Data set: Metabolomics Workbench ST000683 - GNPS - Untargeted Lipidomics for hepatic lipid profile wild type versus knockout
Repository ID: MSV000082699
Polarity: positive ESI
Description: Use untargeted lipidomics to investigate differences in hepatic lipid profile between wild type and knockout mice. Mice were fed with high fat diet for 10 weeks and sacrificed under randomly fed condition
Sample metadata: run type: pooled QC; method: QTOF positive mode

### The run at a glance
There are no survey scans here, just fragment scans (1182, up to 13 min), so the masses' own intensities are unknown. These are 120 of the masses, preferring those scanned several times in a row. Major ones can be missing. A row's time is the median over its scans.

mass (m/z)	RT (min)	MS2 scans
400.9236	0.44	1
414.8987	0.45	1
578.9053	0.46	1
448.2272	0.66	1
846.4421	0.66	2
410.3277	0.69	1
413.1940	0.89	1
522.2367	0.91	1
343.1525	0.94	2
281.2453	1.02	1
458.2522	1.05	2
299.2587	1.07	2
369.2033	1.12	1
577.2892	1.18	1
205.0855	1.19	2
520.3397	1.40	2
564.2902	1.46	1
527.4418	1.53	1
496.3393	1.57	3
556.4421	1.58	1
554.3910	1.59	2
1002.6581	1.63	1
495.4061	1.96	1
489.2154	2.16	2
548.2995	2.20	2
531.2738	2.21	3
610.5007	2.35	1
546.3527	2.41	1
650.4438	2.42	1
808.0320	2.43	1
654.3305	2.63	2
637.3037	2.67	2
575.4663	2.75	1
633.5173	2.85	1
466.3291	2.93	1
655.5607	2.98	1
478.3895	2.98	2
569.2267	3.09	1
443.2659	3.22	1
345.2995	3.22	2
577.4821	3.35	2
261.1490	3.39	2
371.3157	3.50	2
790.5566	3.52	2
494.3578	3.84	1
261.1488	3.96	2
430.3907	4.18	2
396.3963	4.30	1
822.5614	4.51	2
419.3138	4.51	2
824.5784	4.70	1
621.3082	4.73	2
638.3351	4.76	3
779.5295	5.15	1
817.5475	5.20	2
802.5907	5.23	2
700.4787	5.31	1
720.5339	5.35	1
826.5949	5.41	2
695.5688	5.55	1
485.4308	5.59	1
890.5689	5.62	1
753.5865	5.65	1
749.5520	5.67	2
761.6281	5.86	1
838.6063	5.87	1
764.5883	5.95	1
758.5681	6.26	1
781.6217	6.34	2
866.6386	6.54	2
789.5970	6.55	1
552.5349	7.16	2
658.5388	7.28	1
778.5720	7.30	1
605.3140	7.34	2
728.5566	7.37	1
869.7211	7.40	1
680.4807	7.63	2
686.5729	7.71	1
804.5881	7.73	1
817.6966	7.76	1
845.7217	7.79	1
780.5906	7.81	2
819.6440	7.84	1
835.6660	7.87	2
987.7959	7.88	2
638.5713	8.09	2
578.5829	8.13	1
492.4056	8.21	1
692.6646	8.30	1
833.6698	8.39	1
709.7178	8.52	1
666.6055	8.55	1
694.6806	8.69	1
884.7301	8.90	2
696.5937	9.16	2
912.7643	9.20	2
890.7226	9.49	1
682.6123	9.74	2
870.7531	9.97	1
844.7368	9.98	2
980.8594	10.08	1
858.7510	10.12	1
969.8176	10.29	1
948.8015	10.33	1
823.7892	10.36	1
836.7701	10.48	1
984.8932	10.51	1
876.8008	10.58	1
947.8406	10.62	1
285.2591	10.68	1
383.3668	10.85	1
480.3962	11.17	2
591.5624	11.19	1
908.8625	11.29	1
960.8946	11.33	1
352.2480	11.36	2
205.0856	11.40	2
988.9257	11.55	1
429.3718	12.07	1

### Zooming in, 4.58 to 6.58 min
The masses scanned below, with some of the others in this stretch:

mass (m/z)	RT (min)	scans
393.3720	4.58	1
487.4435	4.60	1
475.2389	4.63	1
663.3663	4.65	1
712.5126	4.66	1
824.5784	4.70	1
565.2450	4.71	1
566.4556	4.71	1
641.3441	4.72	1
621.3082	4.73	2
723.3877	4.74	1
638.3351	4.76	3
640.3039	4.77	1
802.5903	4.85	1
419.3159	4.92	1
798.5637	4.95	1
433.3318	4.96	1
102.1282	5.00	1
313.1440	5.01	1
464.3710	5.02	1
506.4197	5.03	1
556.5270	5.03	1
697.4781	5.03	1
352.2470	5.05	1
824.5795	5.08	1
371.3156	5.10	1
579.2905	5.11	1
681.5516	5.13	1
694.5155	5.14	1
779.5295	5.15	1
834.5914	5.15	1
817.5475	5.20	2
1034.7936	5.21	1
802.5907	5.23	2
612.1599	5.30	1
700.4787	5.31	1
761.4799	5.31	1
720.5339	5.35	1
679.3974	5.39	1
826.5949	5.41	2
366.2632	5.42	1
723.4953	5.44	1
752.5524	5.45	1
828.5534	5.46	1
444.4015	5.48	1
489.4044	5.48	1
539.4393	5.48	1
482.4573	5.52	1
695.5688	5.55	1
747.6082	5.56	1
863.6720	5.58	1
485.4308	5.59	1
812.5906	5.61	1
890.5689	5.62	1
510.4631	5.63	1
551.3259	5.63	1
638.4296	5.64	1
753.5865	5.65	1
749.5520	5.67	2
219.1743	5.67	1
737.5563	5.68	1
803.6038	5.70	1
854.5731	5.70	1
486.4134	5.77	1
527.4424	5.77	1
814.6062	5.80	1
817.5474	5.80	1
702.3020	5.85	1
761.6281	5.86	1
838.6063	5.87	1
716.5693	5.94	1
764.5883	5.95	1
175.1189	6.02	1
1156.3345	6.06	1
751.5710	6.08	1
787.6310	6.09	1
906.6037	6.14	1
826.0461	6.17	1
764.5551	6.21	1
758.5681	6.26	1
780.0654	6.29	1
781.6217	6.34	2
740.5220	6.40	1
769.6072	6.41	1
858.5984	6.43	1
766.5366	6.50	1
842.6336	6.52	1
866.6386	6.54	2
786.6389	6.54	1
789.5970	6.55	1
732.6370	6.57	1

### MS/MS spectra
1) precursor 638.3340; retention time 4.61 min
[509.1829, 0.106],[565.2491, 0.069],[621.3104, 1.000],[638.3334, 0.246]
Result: Ion formula probably C33H54NO7P2+.
Ranked candidates for C33H50O7P2 [M+NH4]+: CC(C)(C)c1ccc(OP2OCC3(CO2)COP(=O)(Oc2ccc(C(C)(C)C)cc2C(C)(C)C)OC3)c(C(C)(C)C)c1: 0.39; something else: 0.61
Fragment ions: 509.1829 C25H35O7P2+ loss of C8H19N; 565.2491 C29H43O7P2+ loss of C4H11N; 621.3104 C33H51O7P2+ loss of NH3; 638.3334 C33H54NO7P2+ (precursor)

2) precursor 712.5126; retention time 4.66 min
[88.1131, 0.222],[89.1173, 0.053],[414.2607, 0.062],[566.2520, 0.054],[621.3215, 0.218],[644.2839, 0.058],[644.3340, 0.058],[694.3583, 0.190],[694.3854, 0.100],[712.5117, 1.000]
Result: Small ions: 88.1131 C5H14N+.

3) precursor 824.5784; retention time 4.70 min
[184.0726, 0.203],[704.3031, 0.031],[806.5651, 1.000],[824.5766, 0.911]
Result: Ion formula probably C46H83NO9P+.
Fragment ions: 184.0726 C5H15NO4P+; 806.5651 C46H81NO8P+ loss of H2O; 824.5766 C46H83NO9P+ (precursor)

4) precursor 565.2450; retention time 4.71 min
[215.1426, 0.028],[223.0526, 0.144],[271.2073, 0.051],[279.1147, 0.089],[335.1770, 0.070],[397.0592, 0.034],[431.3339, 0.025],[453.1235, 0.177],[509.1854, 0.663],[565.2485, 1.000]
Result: Ion formula probably C29H43O7P2+.
Fragment ions: 215.1426 C15H19O+; 223.0526 C11H12O3P+; 271.2073 C19H27O+; 279.1147 C15H20O3P+; 335.1770 C19H28O3P+; 397.0592 C17H19O7P2+ loss of C12H24; 453.1235 C21H27O7P2+ loss of C8H16; 509.1854 C25H35O7P2+ loss of C4H8; 565.2485 C29H43O7P2+ (precursor)

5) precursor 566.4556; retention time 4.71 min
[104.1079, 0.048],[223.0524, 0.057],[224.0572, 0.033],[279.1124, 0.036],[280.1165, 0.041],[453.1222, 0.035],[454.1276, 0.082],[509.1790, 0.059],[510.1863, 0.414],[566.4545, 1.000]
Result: Ion formula probably C30H65NO6P+.

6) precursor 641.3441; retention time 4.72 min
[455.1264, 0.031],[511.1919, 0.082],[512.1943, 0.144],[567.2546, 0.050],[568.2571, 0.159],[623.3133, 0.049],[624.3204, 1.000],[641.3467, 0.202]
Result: Losses from the precursor: NH3 to 624.3204. Formula candidates: C30H54N2NaO9S+ 0.47.

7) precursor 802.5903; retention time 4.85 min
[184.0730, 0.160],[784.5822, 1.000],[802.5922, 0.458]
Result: C44H85NO9P+; most likely C44H84NO9P as [M+H]+. No structure assigned. Likely class: Glycerophospholipids.
Fragment ions: 184.0730 C5H15NO4P+; 784.5822 C44H83NO8P+ loss of H2O; 802.5922 C44H85NO9P+ (precursor)

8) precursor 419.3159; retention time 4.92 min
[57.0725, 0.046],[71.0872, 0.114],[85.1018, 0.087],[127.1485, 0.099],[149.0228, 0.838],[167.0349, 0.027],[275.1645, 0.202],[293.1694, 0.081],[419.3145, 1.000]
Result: [M+H]+ of C26H42O4; probably Diisononyl phthalate, CC(C)CCCCCCOC(=O)c1ccccc1C(=O)OCCCCCCC(C)C or a near isomer.
Fragment ions: 85.1018 C6H13+; 127.1485 C9H19+; 149.0228 C8H5O3+; 275.1645 C17H23O3+ loss of C9H20O; 419.3145 C26H43O4+ (precursor)

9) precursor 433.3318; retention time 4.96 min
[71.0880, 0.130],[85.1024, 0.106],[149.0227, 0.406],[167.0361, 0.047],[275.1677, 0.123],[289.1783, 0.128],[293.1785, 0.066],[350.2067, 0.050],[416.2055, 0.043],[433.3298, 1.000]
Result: The ion is C27H45O4+. This scan alone may not settle the call.

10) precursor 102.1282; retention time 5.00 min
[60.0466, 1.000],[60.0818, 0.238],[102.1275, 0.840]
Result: Ion formula probably C6H16N+.

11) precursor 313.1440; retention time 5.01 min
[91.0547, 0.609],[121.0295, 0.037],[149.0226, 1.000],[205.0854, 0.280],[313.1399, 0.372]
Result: [M+H]+ of C19H20O4; probably Benzyl butyl phthalate, CCCCOC(=O)c1ccccc1C(=O)OCc1ccccc1 or a near isomer.
Ranked candidates for C19H20O4 [M+H]+: Benzyl butyl phthalate, CCCCOC(=O)c1ccccc1C(=O)OCc1ccccc1: 0.45; something else: 0.55
Fragment ions: 91.0547 C7H7+; 149.0226 C8H5O3+ loss of C11H16O; 205.0854 C12H13O3+ loss of C7H8O; 313.1399 C19H21O4+ (precursor)

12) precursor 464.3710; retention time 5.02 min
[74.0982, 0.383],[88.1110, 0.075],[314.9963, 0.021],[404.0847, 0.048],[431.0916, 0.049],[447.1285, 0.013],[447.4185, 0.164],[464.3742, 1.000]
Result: Ion formula probably C28H50NO4+. This scan alone may not settle the call.

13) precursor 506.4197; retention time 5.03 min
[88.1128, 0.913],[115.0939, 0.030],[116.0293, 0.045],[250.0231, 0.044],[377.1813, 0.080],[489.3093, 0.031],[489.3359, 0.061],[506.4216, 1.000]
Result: Small ions: 88.1128 C5H14N+. Formula candidates: C31H56NO4+ 0.58. Top candidate: [M+H]+ of C31H55NO4.

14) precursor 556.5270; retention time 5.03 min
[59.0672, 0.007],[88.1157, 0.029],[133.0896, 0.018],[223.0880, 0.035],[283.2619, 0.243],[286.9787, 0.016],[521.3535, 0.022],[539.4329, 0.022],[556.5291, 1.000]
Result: Formula candidates: C34H70NO4+ 0.20.

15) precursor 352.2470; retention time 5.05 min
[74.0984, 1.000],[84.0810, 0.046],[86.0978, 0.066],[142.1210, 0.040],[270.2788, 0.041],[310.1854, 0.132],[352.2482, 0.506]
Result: Ion formula probably C20H34NO4+. This spectrum alone may not be enough to confirm it.

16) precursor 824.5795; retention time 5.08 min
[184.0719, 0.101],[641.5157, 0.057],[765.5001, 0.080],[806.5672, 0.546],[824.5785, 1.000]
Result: Ion formula probably C46H83NO9P+.
Fragment ions: 806.5672 C46H81NO8P+ loss of H2O; 824.5785 C46H83NO9P+ (precursor)

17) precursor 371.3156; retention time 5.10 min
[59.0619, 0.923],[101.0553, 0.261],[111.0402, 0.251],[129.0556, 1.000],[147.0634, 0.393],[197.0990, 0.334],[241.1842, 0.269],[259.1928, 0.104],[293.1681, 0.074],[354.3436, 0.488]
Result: The ion is C22H43O4+. This scan alone may not settle the call.

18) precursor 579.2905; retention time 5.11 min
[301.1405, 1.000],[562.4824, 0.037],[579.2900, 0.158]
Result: Ion formula probably C32H44NaO8+. This scan alone may not settle the call.
Fragment ions: 301.1405 C16H22NaO4+; 579.2900 C32H44NaO8+ (precursor)

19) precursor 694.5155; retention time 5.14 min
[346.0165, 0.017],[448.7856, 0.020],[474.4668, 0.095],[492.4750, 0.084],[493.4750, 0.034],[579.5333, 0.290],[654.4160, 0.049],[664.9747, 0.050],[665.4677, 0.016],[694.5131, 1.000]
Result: Formula candidates: C40H73NO6P+ 0.43.

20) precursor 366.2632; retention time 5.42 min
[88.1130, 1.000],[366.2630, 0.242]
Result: Ion formula probably C21H36NO4+.
Fragment ions: 88.1130 C5H14N+; 366.2630 C21H36NO4+ (precursor)

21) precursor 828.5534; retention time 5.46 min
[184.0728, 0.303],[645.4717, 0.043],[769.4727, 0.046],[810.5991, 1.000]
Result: Ion formula probably C48H79NO8P+.

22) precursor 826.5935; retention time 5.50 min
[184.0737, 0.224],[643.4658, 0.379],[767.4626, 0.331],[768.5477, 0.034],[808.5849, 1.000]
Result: Tentatively the lipid PC 38:4;O (C46H84NO9P, [M+H]+). This scan alone may not settle the call.
Fragment ions: 184.0737 C5H15NO4P+; 808.5849 C46H83NO8P+ loss of H2O

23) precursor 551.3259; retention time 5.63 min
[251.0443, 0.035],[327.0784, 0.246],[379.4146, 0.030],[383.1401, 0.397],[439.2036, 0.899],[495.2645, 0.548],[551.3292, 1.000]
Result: [M+H]+ of C34H47O4P; best candidate, uncertain: bis(2,4-ditert-butylphenyl) phenyl phosphate, CC(C)(C)c1ccc(OP(=O)(Oc2ccccc2)Oc2ccc(C(C)(C)C)cc2C(C)(C)C)c(C(C)(C)C)c1. Likely class: Organic phosphoric acids and derivatives.
Ranked candidates for C34H47O4P [M+H]+: bis(2,4-ditert-butylphenyl) phenyl phosphate, CC(C)(C)c1ccc(OP(=O)(Oc2ccccc2)Oc2ccc(C(C)(C)C)cc2C(C)(C)C)c(C(C)(C)C)c1: 0.55; something else: 0.45
Fragment ions: 327.0784 C18H16O4P+; 383.1401 C22H24O4P+ loss of C12H24; 439.2036 C26H32O4P+ loss of C8H16; 495.2645 C30H40O4P+ loss of C4H8; 551.3292 C34H48O4P+ (precursor)

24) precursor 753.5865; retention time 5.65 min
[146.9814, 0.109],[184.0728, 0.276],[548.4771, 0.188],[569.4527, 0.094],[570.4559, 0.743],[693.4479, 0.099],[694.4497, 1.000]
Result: Ion formula probably C43H82N2O6P+.

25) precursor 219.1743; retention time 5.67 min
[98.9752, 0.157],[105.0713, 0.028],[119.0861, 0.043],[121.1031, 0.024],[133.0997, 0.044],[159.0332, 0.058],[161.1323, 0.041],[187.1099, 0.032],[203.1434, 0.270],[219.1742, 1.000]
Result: Small ions: 161.1323 C12H17+, 119.0861 C9H11+.

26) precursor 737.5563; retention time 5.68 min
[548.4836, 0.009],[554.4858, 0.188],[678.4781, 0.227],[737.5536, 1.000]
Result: The ion is C40H79N2NaO6P+.

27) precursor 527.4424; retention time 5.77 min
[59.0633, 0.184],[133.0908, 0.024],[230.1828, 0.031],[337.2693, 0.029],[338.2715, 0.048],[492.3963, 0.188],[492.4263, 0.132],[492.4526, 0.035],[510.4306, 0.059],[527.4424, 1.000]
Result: The ion is C30H59N2O5+. Another ion of the same compound would help confirm this.

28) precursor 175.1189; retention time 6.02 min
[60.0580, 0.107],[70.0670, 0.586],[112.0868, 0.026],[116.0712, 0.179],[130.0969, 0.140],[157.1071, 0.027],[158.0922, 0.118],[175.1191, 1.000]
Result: Ion formula probably C6H15N4O2+. This spectrum alone may not be enough to confirm it.

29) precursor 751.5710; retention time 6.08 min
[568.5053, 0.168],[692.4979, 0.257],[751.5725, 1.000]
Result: Lipid SM 36:2;O2 (C41H81N2O6P, [M+Na]+); chains and positions are not fixed.
Fragment ions: 568.5053 C36H67NNaO2+ loss of C5H14NO4P; 692.4979 C38H72NNaO6P+ loss of C3H9N; 751.5725 C41H81N2NaO6P+ (precursor)

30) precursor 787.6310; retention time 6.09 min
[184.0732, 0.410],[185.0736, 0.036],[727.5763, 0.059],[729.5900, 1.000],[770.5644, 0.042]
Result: Probably SM 39:2;O3, C44H87N2O7P, as [M+H]+.
Fragment ions: 184.0732 C5H15NO4P+; 727.5763 C41H80N2O6P+ loss of C3H8O; 729.5900 C41H82N2O6P+ loss of C3H6O

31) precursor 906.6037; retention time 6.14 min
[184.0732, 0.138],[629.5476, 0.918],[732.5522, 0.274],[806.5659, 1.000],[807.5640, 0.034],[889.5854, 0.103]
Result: The ion is C47H89NO13P+.
Fragment ions: 184.0732 C5H15NO4P+; 629.5476 C41H73O4+; 732.5522 C40H79NO8P+ loss of C7H10O5; 889.5854 C47H86O13P+ loss of NH3

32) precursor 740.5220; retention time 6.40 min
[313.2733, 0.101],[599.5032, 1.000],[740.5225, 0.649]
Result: The ion is C41H75NO8P+.
Fragment ions: 313.2733 C19H37O3+; 599.5032 C39H67O4+ loss of C2H8NO4P; 740.5225 C41H75NO8P+ (precursor)

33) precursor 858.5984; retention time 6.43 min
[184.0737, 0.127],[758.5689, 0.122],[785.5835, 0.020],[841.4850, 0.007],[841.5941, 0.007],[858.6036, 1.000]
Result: Fragments are those of a phosphatidylcholine. Mass fits PC 42:8, C50H84NO8P, as [M+H]+.
Fragment ions: 184.0737 C5H15NO4P+; 785.5835 C48H82O6P+ loss of C2H3NO2; 858.6036 C50H85NO8P+ (precursor)

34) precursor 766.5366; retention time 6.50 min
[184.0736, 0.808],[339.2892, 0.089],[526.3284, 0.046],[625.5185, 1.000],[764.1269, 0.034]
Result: The ion is C43H77NO8P+.
Fragment ions: 184.0736 C5H15NO4P+; 339.2892 C21H39O3+; 526.3284 C28H49NO6P+; 625.5185 C41H69O4+ loss of C2H8NO4P

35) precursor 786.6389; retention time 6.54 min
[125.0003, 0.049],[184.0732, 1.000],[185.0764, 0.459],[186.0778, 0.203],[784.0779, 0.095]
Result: Formula only (level 4): ion C45H89NO7P+; adduct uncertain.
Fragment ions: 125.0003 C2H6O4P+; 184.0732 C5H15NO4P+

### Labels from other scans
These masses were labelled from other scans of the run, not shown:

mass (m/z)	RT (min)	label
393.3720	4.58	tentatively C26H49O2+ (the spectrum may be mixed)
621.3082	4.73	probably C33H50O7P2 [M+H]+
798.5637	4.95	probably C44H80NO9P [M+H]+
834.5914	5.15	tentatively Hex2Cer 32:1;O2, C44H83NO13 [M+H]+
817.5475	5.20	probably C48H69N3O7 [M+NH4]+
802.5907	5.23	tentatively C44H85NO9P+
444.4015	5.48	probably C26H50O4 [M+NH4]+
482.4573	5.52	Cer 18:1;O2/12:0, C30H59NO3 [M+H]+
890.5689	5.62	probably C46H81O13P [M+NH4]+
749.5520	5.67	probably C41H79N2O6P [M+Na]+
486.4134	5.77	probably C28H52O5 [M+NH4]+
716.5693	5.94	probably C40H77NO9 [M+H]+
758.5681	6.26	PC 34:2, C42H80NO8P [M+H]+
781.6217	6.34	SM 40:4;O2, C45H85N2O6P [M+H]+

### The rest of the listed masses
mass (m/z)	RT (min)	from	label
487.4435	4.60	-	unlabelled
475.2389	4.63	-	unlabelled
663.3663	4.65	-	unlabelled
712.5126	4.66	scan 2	unlabelled
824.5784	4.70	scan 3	tentatively C46H83NO9P+
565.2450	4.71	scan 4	tentatively C29H43O7P2+
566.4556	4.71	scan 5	tentatively C30H65NO6P+
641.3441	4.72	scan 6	unlabelled
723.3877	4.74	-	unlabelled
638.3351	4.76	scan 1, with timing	probably [M+NH4]+ of the molecule that gives 621.3082 (C33H50O7P2)
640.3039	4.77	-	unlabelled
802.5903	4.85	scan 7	probably C44H84NO9P [M+H]+
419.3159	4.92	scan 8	likely Diisononyl phthalate or an isomer, C26H42O4 [M+H]+, usually a lab contaminant
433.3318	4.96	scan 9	probably C27H45O4+
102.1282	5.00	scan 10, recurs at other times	tentatively C6H16N+ (perhaps background, or a peak's tail)
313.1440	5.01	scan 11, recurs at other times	likely Benzyl butyl phthalate or an isomer, C19H20O4 [M+H]+, usually a lab contaminant (perhaps background, or a peak's tail)
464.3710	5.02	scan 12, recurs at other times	tentatively C28H50NO4+ (perhaps background, or a peak's tail)
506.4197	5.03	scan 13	unlabelled
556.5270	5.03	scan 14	unlabelled
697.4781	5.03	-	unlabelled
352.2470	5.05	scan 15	tentatively C20H34NO4+
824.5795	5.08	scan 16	tentatively C46H83NO9P+
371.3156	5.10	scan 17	probably C22H43O4+
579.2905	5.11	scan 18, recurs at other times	tentatively C32H44NaO8+ (perhaps background, or a peak's tail)
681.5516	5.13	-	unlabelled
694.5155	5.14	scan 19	unlabelled
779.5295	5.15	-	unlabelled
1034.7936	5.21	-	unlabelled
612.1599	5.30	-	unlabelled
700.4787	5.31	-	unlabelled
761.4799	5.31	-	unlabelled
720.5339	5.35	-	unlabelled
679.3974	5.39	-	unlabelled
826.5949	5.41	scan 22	tentatively PC 38:4;O, C46H84NO9P [M+H]+
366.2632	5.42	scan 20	tentatively C21H36NO4+
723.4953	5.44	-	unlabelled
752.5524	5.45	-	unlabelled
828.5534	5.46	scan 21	tentatively C48H79NO8P+
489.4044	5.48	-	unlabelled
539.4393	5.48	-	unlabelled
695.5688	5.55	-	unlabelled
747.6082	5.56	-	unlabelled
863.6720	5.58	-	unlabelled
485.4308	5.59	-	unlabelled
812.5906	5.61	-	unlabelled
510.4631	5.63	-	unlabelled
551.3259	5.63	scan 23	tentatively bis(2,4-ditert-butylphenyl) phenyl phosphate, C34H47O4P [M+H]+, usually a lab contaminant
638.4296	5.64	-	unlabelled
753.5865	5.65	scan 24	tentatively C43H82N2O6P+
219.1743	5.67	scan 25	unlabelled
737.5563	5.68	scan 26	probably C40H79N2NaO6P+
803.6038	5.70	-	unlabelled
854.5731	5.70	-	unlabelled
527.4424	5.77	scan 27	probably C30H59N2O5+
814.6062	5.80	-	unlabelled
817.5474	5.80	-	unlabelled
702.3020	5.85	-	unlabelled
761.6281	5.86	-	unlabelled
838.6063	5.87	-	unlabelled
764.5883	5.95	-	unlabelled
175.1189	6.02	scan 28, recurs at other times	tentatively C6H15N4O2+ (perhaps background, or a peak's tail)
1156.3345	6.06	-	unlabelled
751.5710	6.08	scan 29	SM 36:2;O2, C41H81N2O6P [M+Na]+
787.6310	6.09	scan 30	likely SM 39:2;O3, C44H87N2O7P [M+H]+
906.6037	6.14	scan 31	C47H89NO13P+
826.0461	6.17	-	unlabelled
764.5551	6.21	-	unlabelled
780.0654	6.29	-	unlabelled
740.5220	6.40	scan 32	C41H75NO8P+
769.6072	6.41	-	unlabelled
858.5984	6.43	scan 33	PC 42:8, C50H84NO8P [M+H]+
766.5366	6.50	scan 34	C43H77NO8P+
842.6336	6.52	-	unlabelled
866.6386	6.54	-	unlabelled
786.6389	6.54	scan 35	C45H89NO7P+
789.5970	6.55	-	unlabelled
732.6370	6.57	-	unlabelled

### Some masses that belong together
- At 4.73 min, 2 masses probably come from one molecule, C33H50O7P2: 621.3082 [M+H]+ and 638.3351 [M+NH4]+.